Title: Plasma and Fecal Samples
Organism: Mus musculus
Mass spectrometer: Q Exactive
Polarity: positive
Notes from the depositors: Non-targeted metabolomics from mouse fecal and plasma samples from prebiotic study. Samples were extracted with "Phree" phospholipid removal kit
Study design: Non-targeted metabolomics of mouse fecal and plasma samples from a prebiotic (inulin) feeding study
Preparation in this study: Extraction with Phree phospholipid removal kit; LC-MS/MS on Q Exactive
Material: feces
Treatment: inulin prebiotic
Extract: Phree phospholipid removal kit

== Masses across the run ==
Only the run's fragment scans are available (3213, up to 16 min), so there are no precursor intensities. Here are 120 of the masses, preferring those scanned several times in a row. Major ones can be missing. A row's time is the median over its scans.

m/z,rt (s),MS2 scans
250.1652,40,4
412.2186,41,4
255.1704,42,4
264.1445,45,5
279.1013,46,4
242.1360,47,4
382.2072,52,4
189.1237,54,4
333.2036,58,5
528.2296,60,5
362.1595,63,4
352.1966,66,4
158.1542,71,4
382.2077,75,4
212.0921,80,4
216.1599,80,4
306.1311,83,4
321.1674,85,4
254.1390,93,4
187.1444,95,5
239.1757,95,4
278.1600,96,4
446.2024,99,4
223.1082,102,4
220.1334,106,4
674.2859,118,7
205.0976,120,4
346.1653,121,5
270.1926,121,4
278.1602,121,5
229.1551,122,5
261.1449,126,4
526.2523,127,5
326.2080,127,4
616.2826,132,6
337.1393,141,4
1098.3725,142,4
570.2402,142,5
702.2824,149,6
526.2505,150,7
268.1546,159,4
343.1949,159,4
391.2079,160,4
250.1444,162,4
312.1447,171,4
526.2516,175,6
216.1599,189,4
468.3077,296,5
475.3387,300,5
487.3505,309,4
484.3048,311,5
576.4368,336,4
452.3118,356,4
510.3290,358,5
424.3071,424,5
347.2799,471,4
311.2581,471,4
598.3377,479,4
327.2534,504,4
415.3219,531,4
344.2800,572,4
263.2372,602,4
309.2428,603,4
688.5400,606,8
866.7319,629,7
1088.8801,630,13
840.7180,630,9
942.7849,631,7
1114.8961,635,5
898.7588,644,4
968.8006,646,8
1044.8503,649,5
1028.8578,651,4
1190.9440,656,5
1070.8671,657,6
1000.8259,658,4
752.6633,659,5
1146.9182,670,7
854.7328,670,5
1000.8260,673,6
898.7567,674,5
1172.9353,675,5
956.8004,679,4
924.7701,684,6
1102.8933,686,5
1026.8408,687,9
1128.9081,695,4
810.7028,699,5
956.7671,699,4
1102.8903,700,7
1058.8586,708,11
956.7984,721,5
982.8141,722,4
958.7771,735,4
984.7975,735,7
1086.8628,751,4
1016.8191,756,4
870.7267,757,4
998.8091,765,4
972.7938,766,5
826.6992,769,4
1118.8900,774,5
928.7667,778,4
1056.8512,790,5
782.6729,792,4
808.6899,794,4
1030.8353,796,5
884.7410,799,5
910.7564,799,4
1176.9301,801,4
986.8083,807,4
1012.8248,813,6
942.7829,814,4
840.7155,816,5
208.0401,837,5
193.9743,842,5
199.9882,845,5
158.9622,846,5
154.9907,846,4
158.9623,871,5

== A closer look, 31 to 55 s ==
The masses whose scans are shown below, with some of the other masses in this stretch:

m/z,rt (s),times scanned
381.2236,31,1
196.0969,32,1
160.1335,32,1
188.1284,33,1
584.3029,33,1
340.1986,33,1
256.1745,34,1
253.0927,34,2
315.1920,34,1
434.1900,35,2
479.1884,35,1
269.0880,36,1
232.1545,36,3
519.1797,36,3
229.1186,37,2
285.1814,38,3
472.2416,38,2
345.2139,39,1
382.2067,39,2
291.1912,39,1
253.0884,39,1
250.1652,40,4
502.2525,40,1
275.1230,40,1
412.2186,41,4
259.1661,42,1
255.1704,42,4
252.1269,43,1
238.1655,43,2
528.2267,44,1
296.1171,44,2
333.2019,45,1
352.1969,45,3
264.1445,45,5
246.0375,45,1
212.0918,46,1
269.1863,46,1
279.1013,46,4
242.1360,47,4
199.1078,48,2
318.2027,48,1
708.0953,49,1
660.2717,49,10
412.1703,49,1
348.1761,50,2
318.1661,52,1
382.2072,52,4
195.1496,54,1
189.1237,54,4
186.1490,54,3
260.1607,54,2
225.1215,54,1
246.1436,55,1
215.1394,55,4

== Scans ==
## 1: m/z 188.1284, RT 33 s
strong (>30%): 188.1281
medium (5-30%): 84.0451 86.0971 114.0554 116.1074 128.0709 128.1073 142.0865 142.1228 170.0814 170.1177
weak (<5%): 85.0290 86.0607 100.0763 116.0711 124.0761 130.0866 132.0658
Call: Composition C9H18NO3+; not identified further.
Peak assignments:
- 84.0451: C4H6NO+
- 85.0290: C4H5O2+
- 86.0607: C4H8NO+
- 86.0971: C5H12N+
- 100.0763: C5H10NO+ loss of C4H8O2
- 114.0554: C5H8NO2+ loss of C4H10O
- 116.0711: C5H10NO2+ loss of C4H8O
- 116.1074: C6H14NO+ loss of C3H4O2
- 124.0761: C7H10NO+
- 128.0709: C6H10NO2+ loss of C3H8O
- 128.1073: C7H14NO+ loss of C2H4O2
- 130.0866: C6H12NO2+ loss of C3H6O
- 132.0658: C5H10NO3+ loss of C4H8
- 142.0865: C7H12NO2+ loss of C2H6O
- 142.1228: C8H16NO+ loss of CH2O2
- 170.1177: C9H16NO2+ loss of H2O
- 188.1281: precursor

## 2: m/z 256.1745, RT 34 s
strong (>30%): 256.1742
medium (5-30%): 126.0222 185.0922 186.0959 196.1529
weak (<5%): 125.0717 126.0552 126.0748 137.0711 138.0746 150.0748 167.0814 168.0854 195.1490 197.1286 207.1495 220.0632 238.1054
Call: Tentative composition C13H23N2O3+. The selected precursor is its M+1 isotope peak.

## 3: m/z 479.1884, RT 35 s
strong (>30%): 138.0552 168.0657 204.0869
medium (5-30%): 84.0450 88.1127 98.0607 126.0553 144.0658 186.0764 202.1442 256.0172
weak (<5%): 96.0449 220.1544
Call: [M+H-H2O]+ of C19H32N2O13; probably (NAG)(NAM)-None, CC(=O)NC1C(OC2C(CO)OC(O)C(NC(C)=O)C2OC(C)C(=O)O)OC(CO)C(O)C1O or a near isomer.
Possible structures (probability):
- (NAG)(NAM)-None, CC(=O)NC1C(OC2C(CO)OC(O)C(NC(C)=O)C2OC(C)C(=O)O)OC(CO)C(O)C1O as [M+H-H2O]+ (0.24)
- (NAG)(anNAM)-None, CC(=O)NC1C(OC2C3COC(O3)C(NC(C)=O)C2OC(C)C(=O)O)OC(CO)C(O)C1O as [M+H]+ (0.07)
- beta-MurNAc-(1->4)-GlcpNAc, CC(=O)NC1C(O)OC(CO)C(OC2OC(CO)C(O)C(OC(C)C(=O)O)C2NC(C)=O)C1O as [M+H-H2O]+ (0.07)
- CC(=O)NC1C(OC(=O)C(C)OC2C(O)C(CO)OC(O)C2NC(C)=O)OC(CO)C(O)C1O as [M+H-H2O]+ (0.03)
- other (0.59)
Peak assignments:
- 84.0450: C4H6NO+
- 88.1127: C5H14N+
- 96.0449: C5H6NO+
- 98.0607: C5H8NO+
- 126.0553: C6H8NO2+
- 138.0552: C7H8NO2+
- 144.0658: C6H10NO3+
- 168.0657: C8H10NO3+
- 186.0764: C8H12NO4+
- 202.1442: C10H20NO3+
- 204.0869: C8H14NO5+
- 220.1544: C10H22NO4+

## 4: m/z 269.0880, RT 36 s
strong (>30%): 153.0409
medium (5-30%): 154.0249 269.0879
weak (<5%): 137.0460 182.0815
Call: C10H13N4O5+; most likely C10H12N4O5 as [M+H]+. No structure assigned. Likely class: Purine nucleosides.
Possible structures for C10H12N4O5 [M+H]+ (probability):
- O=c1[nH]c(=O)c2ncn(C3CC(O)C(CO)O3)c2[nH]1 (0.06)
- xanthosine, O=c1nc(O)c2c(ncn2C2CC(O)C(CO)O2)[nH]1 (0.04)
- other (0.90)
Peak assignments:
- 137.0460: C5H5N4O+
- 153.0409: C5H5N4O2+
- 154.0249: C5H4N3O3+
- 182.0815: C9H12NO3+ loss of CHN3O2
- 269.0879: precursor

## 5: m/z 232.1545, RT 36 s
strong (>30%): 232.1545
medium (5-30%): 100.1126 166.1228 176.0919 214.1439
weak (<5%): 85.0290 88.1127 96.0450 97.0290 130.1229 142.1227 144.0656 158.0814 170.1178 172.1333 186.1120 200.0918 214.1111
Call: Composition C11H22NO4+; not identified further.
Peak assignments:
- 85.0290: C4H5O2+
- 88.1127: C5H14N+
- 96.0450: C5H6NO+
- 97.0290: C5H5O2+
- 100.1126: C6H14N+
- 130.1229: C7H16NO+
- 142.1227: C8H16NO+ loss of C3H6O3
- 144.0656: C6H10NO3+ loss of C5H12O
- 158.0814: C7H12NO3+ loss of C4H10O
- 166.1228: C10H16NO+
- 170.1178: C9H16NO2+ loss of C2H6O2
- 172.1333: C9H18NO2+ loss of C2H4O2
- 176.0919: C7H14NO4+ loss of C4H8
- 186.1120: C9H16NO3+ loss of C2H6O
- 214.1439: C11H20NO3+ loss of H2O
- 232.1545: precursor

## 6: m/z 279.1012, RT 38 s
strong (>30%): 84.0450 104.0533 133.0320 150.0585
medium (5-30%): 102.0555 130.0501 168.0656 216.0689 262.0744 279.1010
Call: Putatively gamma-Glutamylmethionine (C10H18N2O5S, [M+H]+): CSCCC(NC(=O)CCC(N)C(=O)O)C(=O)O No standard was run, so an isomer is possible.
Peak assignments:
- 84.0450: C4H6NO+
- 102.0555: C4H8NO2+
- 104.0533: C4H10NS+
- 130.0501: C5H8NO3+
- 133.0320: C5H9O2S+
- 150.0585: C5H12NO2S+
- 168.0656: C8H10NO3+
- 216.0689: C9H14NO3S+ loss of CH5NO2
- 262.0744: C10H16NO5S+ loss of NH3
- 279.1010: precursor

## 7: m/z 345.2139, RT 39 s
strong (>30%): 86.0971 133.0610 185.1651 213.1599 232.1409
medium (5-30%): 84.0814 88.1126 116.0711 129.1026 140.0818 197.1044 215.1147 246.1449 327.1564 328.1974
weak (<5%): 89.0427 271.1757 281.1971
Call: Tentative composition C15H29N4O5+.
Possible structures for C15H28N4O5 [M+H]+ (probability):
- Leu-Val-Asn, CC(C)CC(N)C(=O)NC(C(=O)NC(CC(N)=O)C(=O)O)C(C)C (0.22)
- Val-Ile-Asn, CCC(C)C(NC(=O)C(N)C(C)C)C(=O)NC(CC(N)=O)C(=O)O (0.09)
- Val-Leu-Asn, CC(C)CC(NC(=O)C(N)C(C)C)C(=O)NC(CC(N)=O)C(=O)O (0.03)
- other (0.66)
Peak assignments:
- 84.0814: C5H10N+
- 86.0971: C5H12N+
- 88.1126: C5H14N+
- 116.0711: C5H10NO2+
- 129.1026: C6H13N2O+
- 133.0610: C4H9N2O3+
- 140.0818: C6H10N3O+
- 185.1651: C10H21N2O+
- 197.1044: C8H13N4O2+
- 213.1599: C11H21N2O2+
- 215.1147: C8H15N4O3+
- 246.1449: C10H20N3O4+ loss of C5H9NO
- 281.1971: C14H25N4O2+ loss of CH2O2 + H2O

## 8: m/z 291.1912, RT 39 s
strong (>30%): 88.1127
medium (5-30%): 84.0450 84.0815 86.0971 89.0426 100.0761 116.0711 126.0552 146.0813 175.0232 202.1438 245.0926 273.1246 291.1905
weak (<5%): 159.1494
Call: Composition C13H27N2O5+; not identified further. Another ion of the same compound would help confirm this.
Peak assignments:
- 84.0450: C4H6NO+
- 84.0815: C5H10N+
- 86.0971: C5H12N+
- 88.1127: C5H14N+
- 100.0761: C5H10NO+
- 116.0711: C5H10NO2+
- 126.0552: C6H8NO2+
- 146.0813: C6H12NO3+
- 159.1494: C8H19N2O+
- 202.1438: C10H20NO3+ loss of C3H7NO2
- 291.1905: precursor

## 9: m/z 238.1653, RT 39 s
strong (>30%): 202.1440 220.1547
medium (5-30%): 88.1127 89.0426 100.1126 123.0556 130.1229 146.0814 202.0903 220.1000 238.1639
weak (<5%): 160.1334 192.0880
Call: Composition C10H24NO5+; not identified further. Another ion of the same compound would help confirm this.
Peak assignments:
- 88.1127: C5H14N+
- 100.1126: C6H14N+
- 130.1229: C7H16NO+
- 160.1334: C8H18NO2+ loss of C2H6O3
- 202.1440: C10H20NO3+ loss of 2 H2O
- 220.1547: C10H22NO4+ loss of H2O
- 238.1639: precursor

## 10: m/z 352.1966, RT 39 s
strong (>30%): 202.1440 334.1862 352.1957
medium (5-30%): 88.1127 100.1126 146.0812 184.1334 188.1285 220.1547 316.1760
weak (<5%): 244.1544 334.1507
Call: C15H30NO8+; most likely C15H29NO8 as [M+H]+. No structure assigned.
Peak assignments:
- 88.1127: C5H14N+
- 100.1126: C6H14N+
- 146.0812: C6H12NO3+
- 184.1334: C10H18NO2+
- 188.1285: C9H18NO3+
- 202.1440: C10H20NO3+
- 220.1547: C10H22NO4+
- 244.1544: C12H22NO4+
- 316.1760: C15H26NO6+ loss of 2 H2O
- 334.1862: C15H28NO7+ loss of H2O
- 352.1957: precursor

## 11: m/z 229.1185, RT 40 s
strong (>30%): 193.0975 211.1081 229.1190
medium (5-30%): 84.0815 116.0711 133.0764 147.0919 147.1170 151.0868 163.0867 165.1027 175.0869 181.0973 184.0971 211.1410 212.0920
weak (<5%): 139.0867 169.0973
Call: C10H17N2O4+; most likely C10H16N2O4 as [M+H]+. No structure assigned.
Peak assignments:
- 84.0815: C5H10N+
- 116.0711: C5H10NO2+
- 133.0764: C8H9N2+
- 139.0867: C7H11N2O+ loss of C3H6O3
- 147.0919: C9H11N2+
- 151.0868: C8H11N2O+ loss of C2H6O3
- 163.0867: C9H11N2O+
- 165.1027: C9H13N2O+ loss of CH2O2 + H2O
- 169.0973: C8H13N2O2+ loss of C2H4O2
- 175.0869: C10H11N2O+ loss of 3 H2O
- 181.0973: C9H13N2O2+ loss of CH4O2
- 184.0971: C9H14NO3+ loss of CH3NO
- 193.0975: C10H13N2O2+ loss of 2 H2O
- 211.1081: C10H15N2O3+ loss of H2O
- 212.0920: C10H14NO4+ loss of NH3
- 229.1190: precursor

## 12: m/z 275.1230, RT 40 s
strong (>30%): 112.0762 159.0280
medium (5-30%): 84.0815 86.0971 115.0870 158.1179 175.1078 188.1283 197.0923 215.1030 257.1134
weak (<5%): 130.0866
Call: C11H19N2O6+; most likely C11H18N2O6 as [M+H]+. No structure assigned.
Possible structures for C11H18N2O6 [M+H]+ (probability):
- CC(=O)NCCCC(NC(=O)CCC(=O)O)C(=O)O (in silico) (0.16)
- CC(=O)NC(CCCNC(=O)CCC(=O)O)C(=O)O (in silico) (0.05)
- other (0.79)
Peak assignments:
- 84.0815: C5H10N+
- 86.0971: C5H12N+
- 112.0762: C6H10NO+
- 115.0870: C5H11N2O+
- 130.0866: C6H12NO2+
- 158.1179: C8H16NO2+
- 175.1078: C7H15N2O3+
- 188.1283: C9H18NO3+ loss of C2HNO3
- 197.0923: C9H13N2O3+ loss of C2H6O3
- 215.1030: C9H15N2O4+ loss of C2H4O2
- 257.1134: C11H17N2O5+ loss of H2O

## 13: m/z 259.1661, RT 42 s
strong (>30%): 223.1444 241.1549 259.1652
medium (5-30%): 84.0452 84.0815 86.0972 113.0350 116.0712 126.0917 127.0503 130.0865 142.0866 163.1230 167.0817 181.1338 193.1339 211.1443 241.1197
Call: Tentative composition C12H23N2O4+.
Peak assignments:
- 84.0452: C4H6NO+
- 84.0815: C5H10N+
- 86.0972: C5H12N+
- 113.0350: C4H5N2O2+
- 116.0712: C5H10NO2+
- 126.0917: C7H12NO+
- 127.0503: C5H7N2O2+
- 130.0865: C6H12NO2+
- 142.0866: C7H12NO2+
- 163.1230: C10H15N2+
- 181.1338: C10H17N2O+ loss of C2H6O3
- 193.1339: C11H17N2O+
- 211.1443: C11H19N2O2+ loss of CH4O2
- 223.1444: C12H19N2O2+ loss of 2 H2O
- 241.1549: C12H21N2O3+ loss of H2O
- 259.1652: precursor

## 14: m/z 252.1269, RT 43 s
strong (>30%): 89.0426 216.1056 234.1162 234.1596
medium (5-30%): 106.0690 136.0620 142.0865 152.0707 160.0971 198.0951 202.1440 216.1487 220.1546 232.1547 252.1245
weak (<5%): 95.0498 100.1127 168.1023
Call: Candidate ion formulas, none certain: C10H22NO4S+, score 0.76. Top candidate: [M+H]+ of C10H21NO4S. Assuming C10H22NO4S+: fragment formulas: 234.1162 C10H20NO3S+, 220.1546 C10H22NO4+, 216.1056 C10H18NO2S+, 202.1440 C10H20NO3+, 198.0951 C10H16NOS+, 168.1023 C9H14NO2+, 160.0971 C7H14NO3+, 152.0707 C8H10NO2+, 142.0865 C7H12NO2+, 106.0690 C4H12NS+, 100.1127 C6H14N+, 95.0498 C6H7O+, 89.0426 C4H9S+. Mass differences fit H2O to 234.1162, 2 H2O to 216.1056.

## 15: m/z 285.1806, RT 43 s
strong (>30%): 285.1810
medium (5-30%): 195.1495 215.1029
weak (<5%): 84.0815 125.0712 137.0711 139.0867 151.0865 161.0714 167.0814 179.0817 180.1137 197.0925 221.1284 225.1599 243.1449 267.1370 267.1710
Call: C14H25N2O4+; most likely C14H24N2O4 as [M+H]+. No structure assigned.
Peak assignments:
- 84.0815: C5H10N+
- 125.0712: C6H9N2O+
- 137.0711: C7H9N2O+
- 139.0867: C7H11N2O+
- 151.0865: C8H11N2O+
- 167.0814: C8H11N2O2+
- 195.1495: C11H19N2O+ loss of C3H6O3
- 197.0925: C9H13N2O3+ loss of C5H12O
- 215.1029: C9H15N2O4+ loss of C5H10
- 221.1284: C12H17N2O2+
- 225.1599: C12H21N2O2+ loss of C2H4O2
- 267.1710: C14H23N2O3+ loss of H2O
- 285.1810: precursor

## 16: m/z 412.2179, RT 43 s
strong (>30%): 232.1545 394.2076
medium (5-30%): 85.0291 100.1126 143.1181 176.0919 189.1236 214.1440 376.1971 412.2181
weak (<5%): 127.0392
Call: Tentative composition C17H34NO10+.
Peak assignments:
- 85.0291: C4H5O2+
- 100.1126: C6H14N+
- 127.0392: C6H7O3+
- 176.0919: C7H14NO4+
- 214.1440: C11H20NO3+
- 232.1545: C11H22NO4+
- 376.1971: C17H30NO8+ loss of 2 H2O
- 394.2076: C17H32NO9+ loss of H2O
- 412.2181: precursor

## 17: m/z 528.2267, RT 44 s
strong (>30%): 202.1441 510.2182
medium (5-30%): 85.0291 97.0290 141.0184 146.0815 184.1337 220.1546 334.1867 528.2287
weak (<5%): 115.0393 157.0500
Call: C21H38NO14+; most likely C21H37NO14 as [M+H]+. No structure assigned.
Peak assignments:
- 85.0291: C4H5O2+
- 97.0290: C5H5O2+
- 115.0393: C5H7O3+
- 141.0184: C6H5O4+
- 146.0815: C6H12NO3+
- 157.0500: C7H9O4+
- 184.1337: C10H18NO2+
- 202.1441: C10H20NO3+
- 220.1546: C10H22NO4+
- 334.1867: C15H28NO7+
- 510.2182: C21H36NO13+ loss of H2O
- 528.2287: precursor

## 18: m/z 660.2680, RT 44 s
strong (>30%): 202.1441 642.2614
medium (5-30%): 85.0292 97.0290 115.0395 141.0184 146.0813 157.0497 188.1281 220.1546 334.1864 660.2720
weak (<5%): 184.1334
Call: Small ions: 146.0813 C6H12NO3+, 115.0395 C5H7O3+, 97.0290 C5H5O2+, 85.0292 C4H5O2+.

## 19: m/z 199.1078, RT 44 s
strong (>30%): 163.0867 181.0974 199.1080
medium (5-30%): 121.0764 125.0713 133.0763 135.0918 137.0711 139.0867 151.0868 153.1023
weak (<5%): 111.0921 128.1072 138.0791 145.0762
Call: Composition C9H15N2O3+; not identified further.
Peak assignments:
- 111.0921: C6H11N2+ loss of C3H4O3
- 121.0764: C7H9N2+ loss of C2H6O3
- 125.0713: C6H9N2O+ loss of C3H6O2
- 128.1072: C7H14NO+ loss of C2HNO2
- 133.0763: C8H9N2+
- 135.0918: C8H11N2+ loss of CH2O2 + H2O
- 137.0711: C7H9N2O+ loss of C2H6O2
- 139.0867: C7H11N2O+ loss of C2H4O2
- 145.0762: C9H9N2+ loss of 3 H2O
- 151.0868: C8H11N2O+ loss of CH4O2
- 153.1023: C8H13N2O+ loss of CH2O2
- 163.0867: C9H11N2O+ loss of 2 H2O
- 181.0974: C9H13N2O2+ loss of H2O
- 199.1080: precursor

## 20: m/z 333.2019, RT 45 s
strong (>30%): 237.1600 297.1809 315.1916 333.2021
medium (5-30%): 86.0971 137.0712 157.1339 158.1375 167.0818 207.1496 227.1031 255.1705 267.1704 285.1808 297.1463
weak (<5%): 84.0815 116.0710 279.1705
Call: C15H29N2O6+; most likely C15H28N2O6 as [M+H]+. No structure assigned.
Peak assignments:
- 84.0815: C5H10N+
- 86.0971: C5H12N+
- 116.0710: C5H10NO2+
- 137.0712: C7H9N2O+
- 157.1339: C8H17N2O+
- 167.0818: C8H11N2O2+
- 207.1496: C12H19N2O+
- 237.1600: C13H21N2O2+
- 255.1705: C13H23N2O3+ loss of C2H6O3
- 267.1704: C14H23N2O3+
- 279.1705: C15H23N2O3+ loss of 3 H2O
- 285.1808: C14H25N2O4+ loss of CH4O2
- 297.1809: C15H25N2O4+ loss of 2 H2O
- 315.1916: C15H27N2O5+ loss of H2O
- 333.2021: precursor

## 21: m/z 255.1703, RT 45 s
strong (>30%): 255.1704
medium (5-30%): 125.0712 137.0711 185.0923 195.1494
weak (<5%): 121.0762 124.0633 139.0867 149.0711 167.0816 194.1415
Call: Composition C13H23N2O3+; not identified further.
Peak assignments:
- 121.0762: C7H9N2+
- 125.0712: C6H9N2O+
- 137.0711: C7H9N2O+
- 139.0867: C7H11N2O+
- 167.0816: C8H11N2O2+ loss of C5H12O
- 185.0923: C8H13N2O3+ loss of C5H10
- 195.1494: C11H19N2O+ loss of C2H4O2
- 255.1704: precursor

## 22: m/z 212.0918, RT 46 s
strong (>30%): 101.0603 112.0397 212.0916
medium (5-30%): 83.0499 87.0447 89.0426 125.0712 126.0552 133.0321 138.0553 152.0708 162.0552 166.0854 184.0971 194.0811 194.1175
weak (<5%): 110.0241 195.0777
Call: Composition C10H14NO4+; not identified further.
Peak assignments:
- 83.0499: C5H7O+
- 87.0447: C4H7O2+
- 101.0603: C5H9O2+
- 110.0241: C5H4NO2+
- 112.0397: C5H6NO2+
- 126.0552: C6H8NO2+ loss of C4H6O2
- 138.0553: C7H8NO2+ loss of C3H6O2
- 152.0708: C8H10NO2+ loss of C2H4O2
- 162.0552: C9H8NO2+
- 184.0971: C9H14NO3+ loss of CO
- 194.0811: C10H12NO3+ loss of H2O
- 212.0916: precursor

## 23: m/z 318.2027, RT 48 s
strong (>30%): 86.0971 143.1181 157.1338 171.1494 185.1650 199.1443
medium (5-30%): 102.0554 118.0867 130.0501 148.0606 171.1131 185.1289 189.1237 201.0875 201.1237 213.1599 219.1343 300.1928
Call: C14H28N3O5+; most likely C14H27N3O5 as [M+H]+. No structure assigned.
Peak assignments:
- 86.0971: C5H12N+
- 102.0554: C4H8NO2+
- 118.0867: C5H12NO2+
- 130.0501: C5H8NO3+
- 143.1181: C7H15N2O+
- 148.0606: C5H10NO4+
- 157.1338: C8H17N2O+
- 171.1131: C8H15N2O2+
- 171.1494: C9H19N2O+
- 185.1289: C9H17N2O2+
- 185.1650: C10H21N2O+
- 189.1237: C8H17N2O3+
- 199.1443: C10H19N2O2+
- 201.0875: C8H13N2O4+
- 201.1237: C9H17N2O3+
- 213.1599: C11H21N2O2+
- 219.1343: C9H19N2O4+ loss of C5H9NO
- 300.1928: C14H26N3O4+ loss of H2O

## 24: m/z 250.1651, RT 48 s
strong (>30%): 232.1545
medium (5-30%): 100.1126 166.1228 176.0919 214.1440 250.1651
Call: C11H24NO5+; most likely C11H23NO5 as [M+H]+. No structure assigned.
Possible structures for C11H23NO5 [M+H]+ (probability):
- 3,4,5,6-tetrahydroxy-2-(pentylamino)hexanal, CCCCCNC(C=O)C(O)C(O)C(O)CO (0.09)
- CC(C)CCNCC1OC(O)(CO)C(O)C1O (0.04)
- CC(C)CCNC(C=O)C(O)C(O)C(O)CO (in silico) (0.03)
- other (0.84)
Peak assignments:
- 100.1126: C6H14N+
- 166.1228: C10H16NO+
- 176.0919: C7H14NO4+ loss of C4H10O
- 214.1440: C11H20NO3+ loss of 2 H2O
- 232.1545: C11H22NO4+ loss of H2O
- 250.1651: precursor

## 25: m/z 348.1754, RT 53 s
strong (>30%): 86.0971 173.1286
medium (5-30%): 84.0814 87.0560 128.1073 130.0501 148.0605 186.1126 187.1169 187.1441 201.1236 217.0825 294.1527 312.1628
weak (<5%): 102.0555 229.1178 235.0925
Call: C14H26N3O7+; most likely C14H25N3O7 as [M+H]+. No structure assigned. Likely class: Polypeptides.
Possible structures for C14H25N3O7 [M+H]+ (probability):
- Leu-Ser-Glu, CC(C)CC(N)C(=O)NC(CO)C(=O)NC(CCC(=O)O)C(=O)O (0.17)
- other (0.83)
Peak assignments:
- 84.0814: C5H10N+
- 86.0971: C5H12N+
- 87.0560: C3H7N2O+
- 102.0555: C4H8NO2+
- 128.1073: C7H14NO+
- 130.0501: C5H8NO3+
- 148.0605: C5H10NO4+
- 173.1286: C8H17N2O2+
- 186.1126: C9H16NO3+
- 187.1441: C9H19N2O2+
- 201.1236: C9H17N2O3+
- 217.0825: C8H13N2O5+
- 229.1178: C10H17N2O4+
- 235.0925: C8H15N2O6+

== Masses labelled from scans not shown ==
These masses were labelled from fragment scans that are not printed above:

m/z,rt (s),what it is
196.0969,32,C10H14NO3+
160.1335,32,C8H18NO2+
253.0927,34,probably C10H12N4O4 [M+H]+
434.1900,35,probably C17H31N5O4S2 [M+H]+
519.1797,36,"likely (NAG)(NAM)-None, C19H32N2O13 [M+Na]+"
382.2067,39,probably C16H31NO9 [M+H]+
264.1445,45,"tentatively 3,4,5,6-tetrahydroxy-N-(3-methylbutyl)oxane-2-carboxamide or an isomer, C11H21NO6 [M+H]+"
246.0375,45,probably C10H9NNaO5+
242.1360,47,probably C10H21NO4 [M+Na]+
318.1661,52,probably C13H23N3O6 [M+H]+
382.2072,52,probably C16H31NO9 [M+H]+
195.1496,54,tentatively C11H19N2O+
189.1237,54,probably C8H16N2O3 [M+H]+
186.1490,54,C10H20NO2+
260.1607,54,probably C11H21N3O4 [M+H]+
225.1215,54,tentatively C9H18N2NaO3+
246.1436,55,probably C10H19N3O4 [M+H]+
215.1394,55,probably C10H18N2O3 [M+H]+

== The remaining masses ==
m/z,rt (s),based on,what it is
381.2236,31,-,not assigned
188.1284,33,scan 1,C9H18NO3+
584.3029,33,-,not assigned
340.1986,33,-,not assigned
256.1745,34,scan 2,perhaps an isotope peak of C13H23N2O3+
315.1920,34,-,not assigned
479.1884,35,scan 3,"likely (NAG)(NAM)-None or an isomer, C19H32N2O13 [M+H-H2O]+"
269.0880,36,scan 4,probably C10H12N4O5 [M+H]+
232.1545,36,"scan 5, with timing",probably [M+H-H2O]+ of the molecule that gives 250.1652 (C11H23NO5)
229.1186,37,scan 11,probably C10H16N2O4 [M+H]+
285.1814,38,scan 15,probably C14H24N2O4 [M+H]+
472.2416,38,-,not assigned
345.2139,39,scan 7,tentatively C15H29N4O5+
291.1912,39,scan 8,probably C13H27N2O5+
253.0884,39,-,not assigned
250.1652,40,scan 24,probably C11H23NO5 [M+H]+
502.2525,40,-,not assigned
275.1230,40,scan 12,probably C11H18N2O6 [M+H]+
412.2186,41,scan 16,tentatively C17H34NO10+
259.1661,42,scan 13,tentatively C12H23N2O4+
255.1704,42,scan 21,C13H23N2O3+
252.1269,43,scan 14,not assigned
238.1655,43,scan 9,probably C10H24NO5+
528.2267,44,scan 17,probably C21H37NO14 [M+H]+
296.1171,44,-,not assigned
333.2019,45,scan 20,probably C15H28N2O6 [M+H]+
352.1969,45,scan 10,probably C15H29NO8 [M+H]+
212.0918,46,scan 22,C10H14NO4+
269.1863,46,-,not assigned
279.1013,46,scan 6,"putatively gamma-Glutamylmethionine, C10H18N2O5S [M+H]+"
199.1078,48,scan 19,C9H15N2O3+
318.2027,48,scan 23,probably C14H27N3O5 [M+H]+
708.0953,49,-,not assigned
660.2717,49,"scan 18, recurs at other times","not assigned (perhaps background, or a peak's tail)"
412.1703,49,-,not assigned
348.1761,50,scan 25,probably C14H25N3O7 [M+H]+

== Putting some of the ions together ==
- At 40 s, 2 masses probably come from one molecule, C11H23NO5: 250.1652 [M+H]+ and 232.1545 [M+H-H2O]+.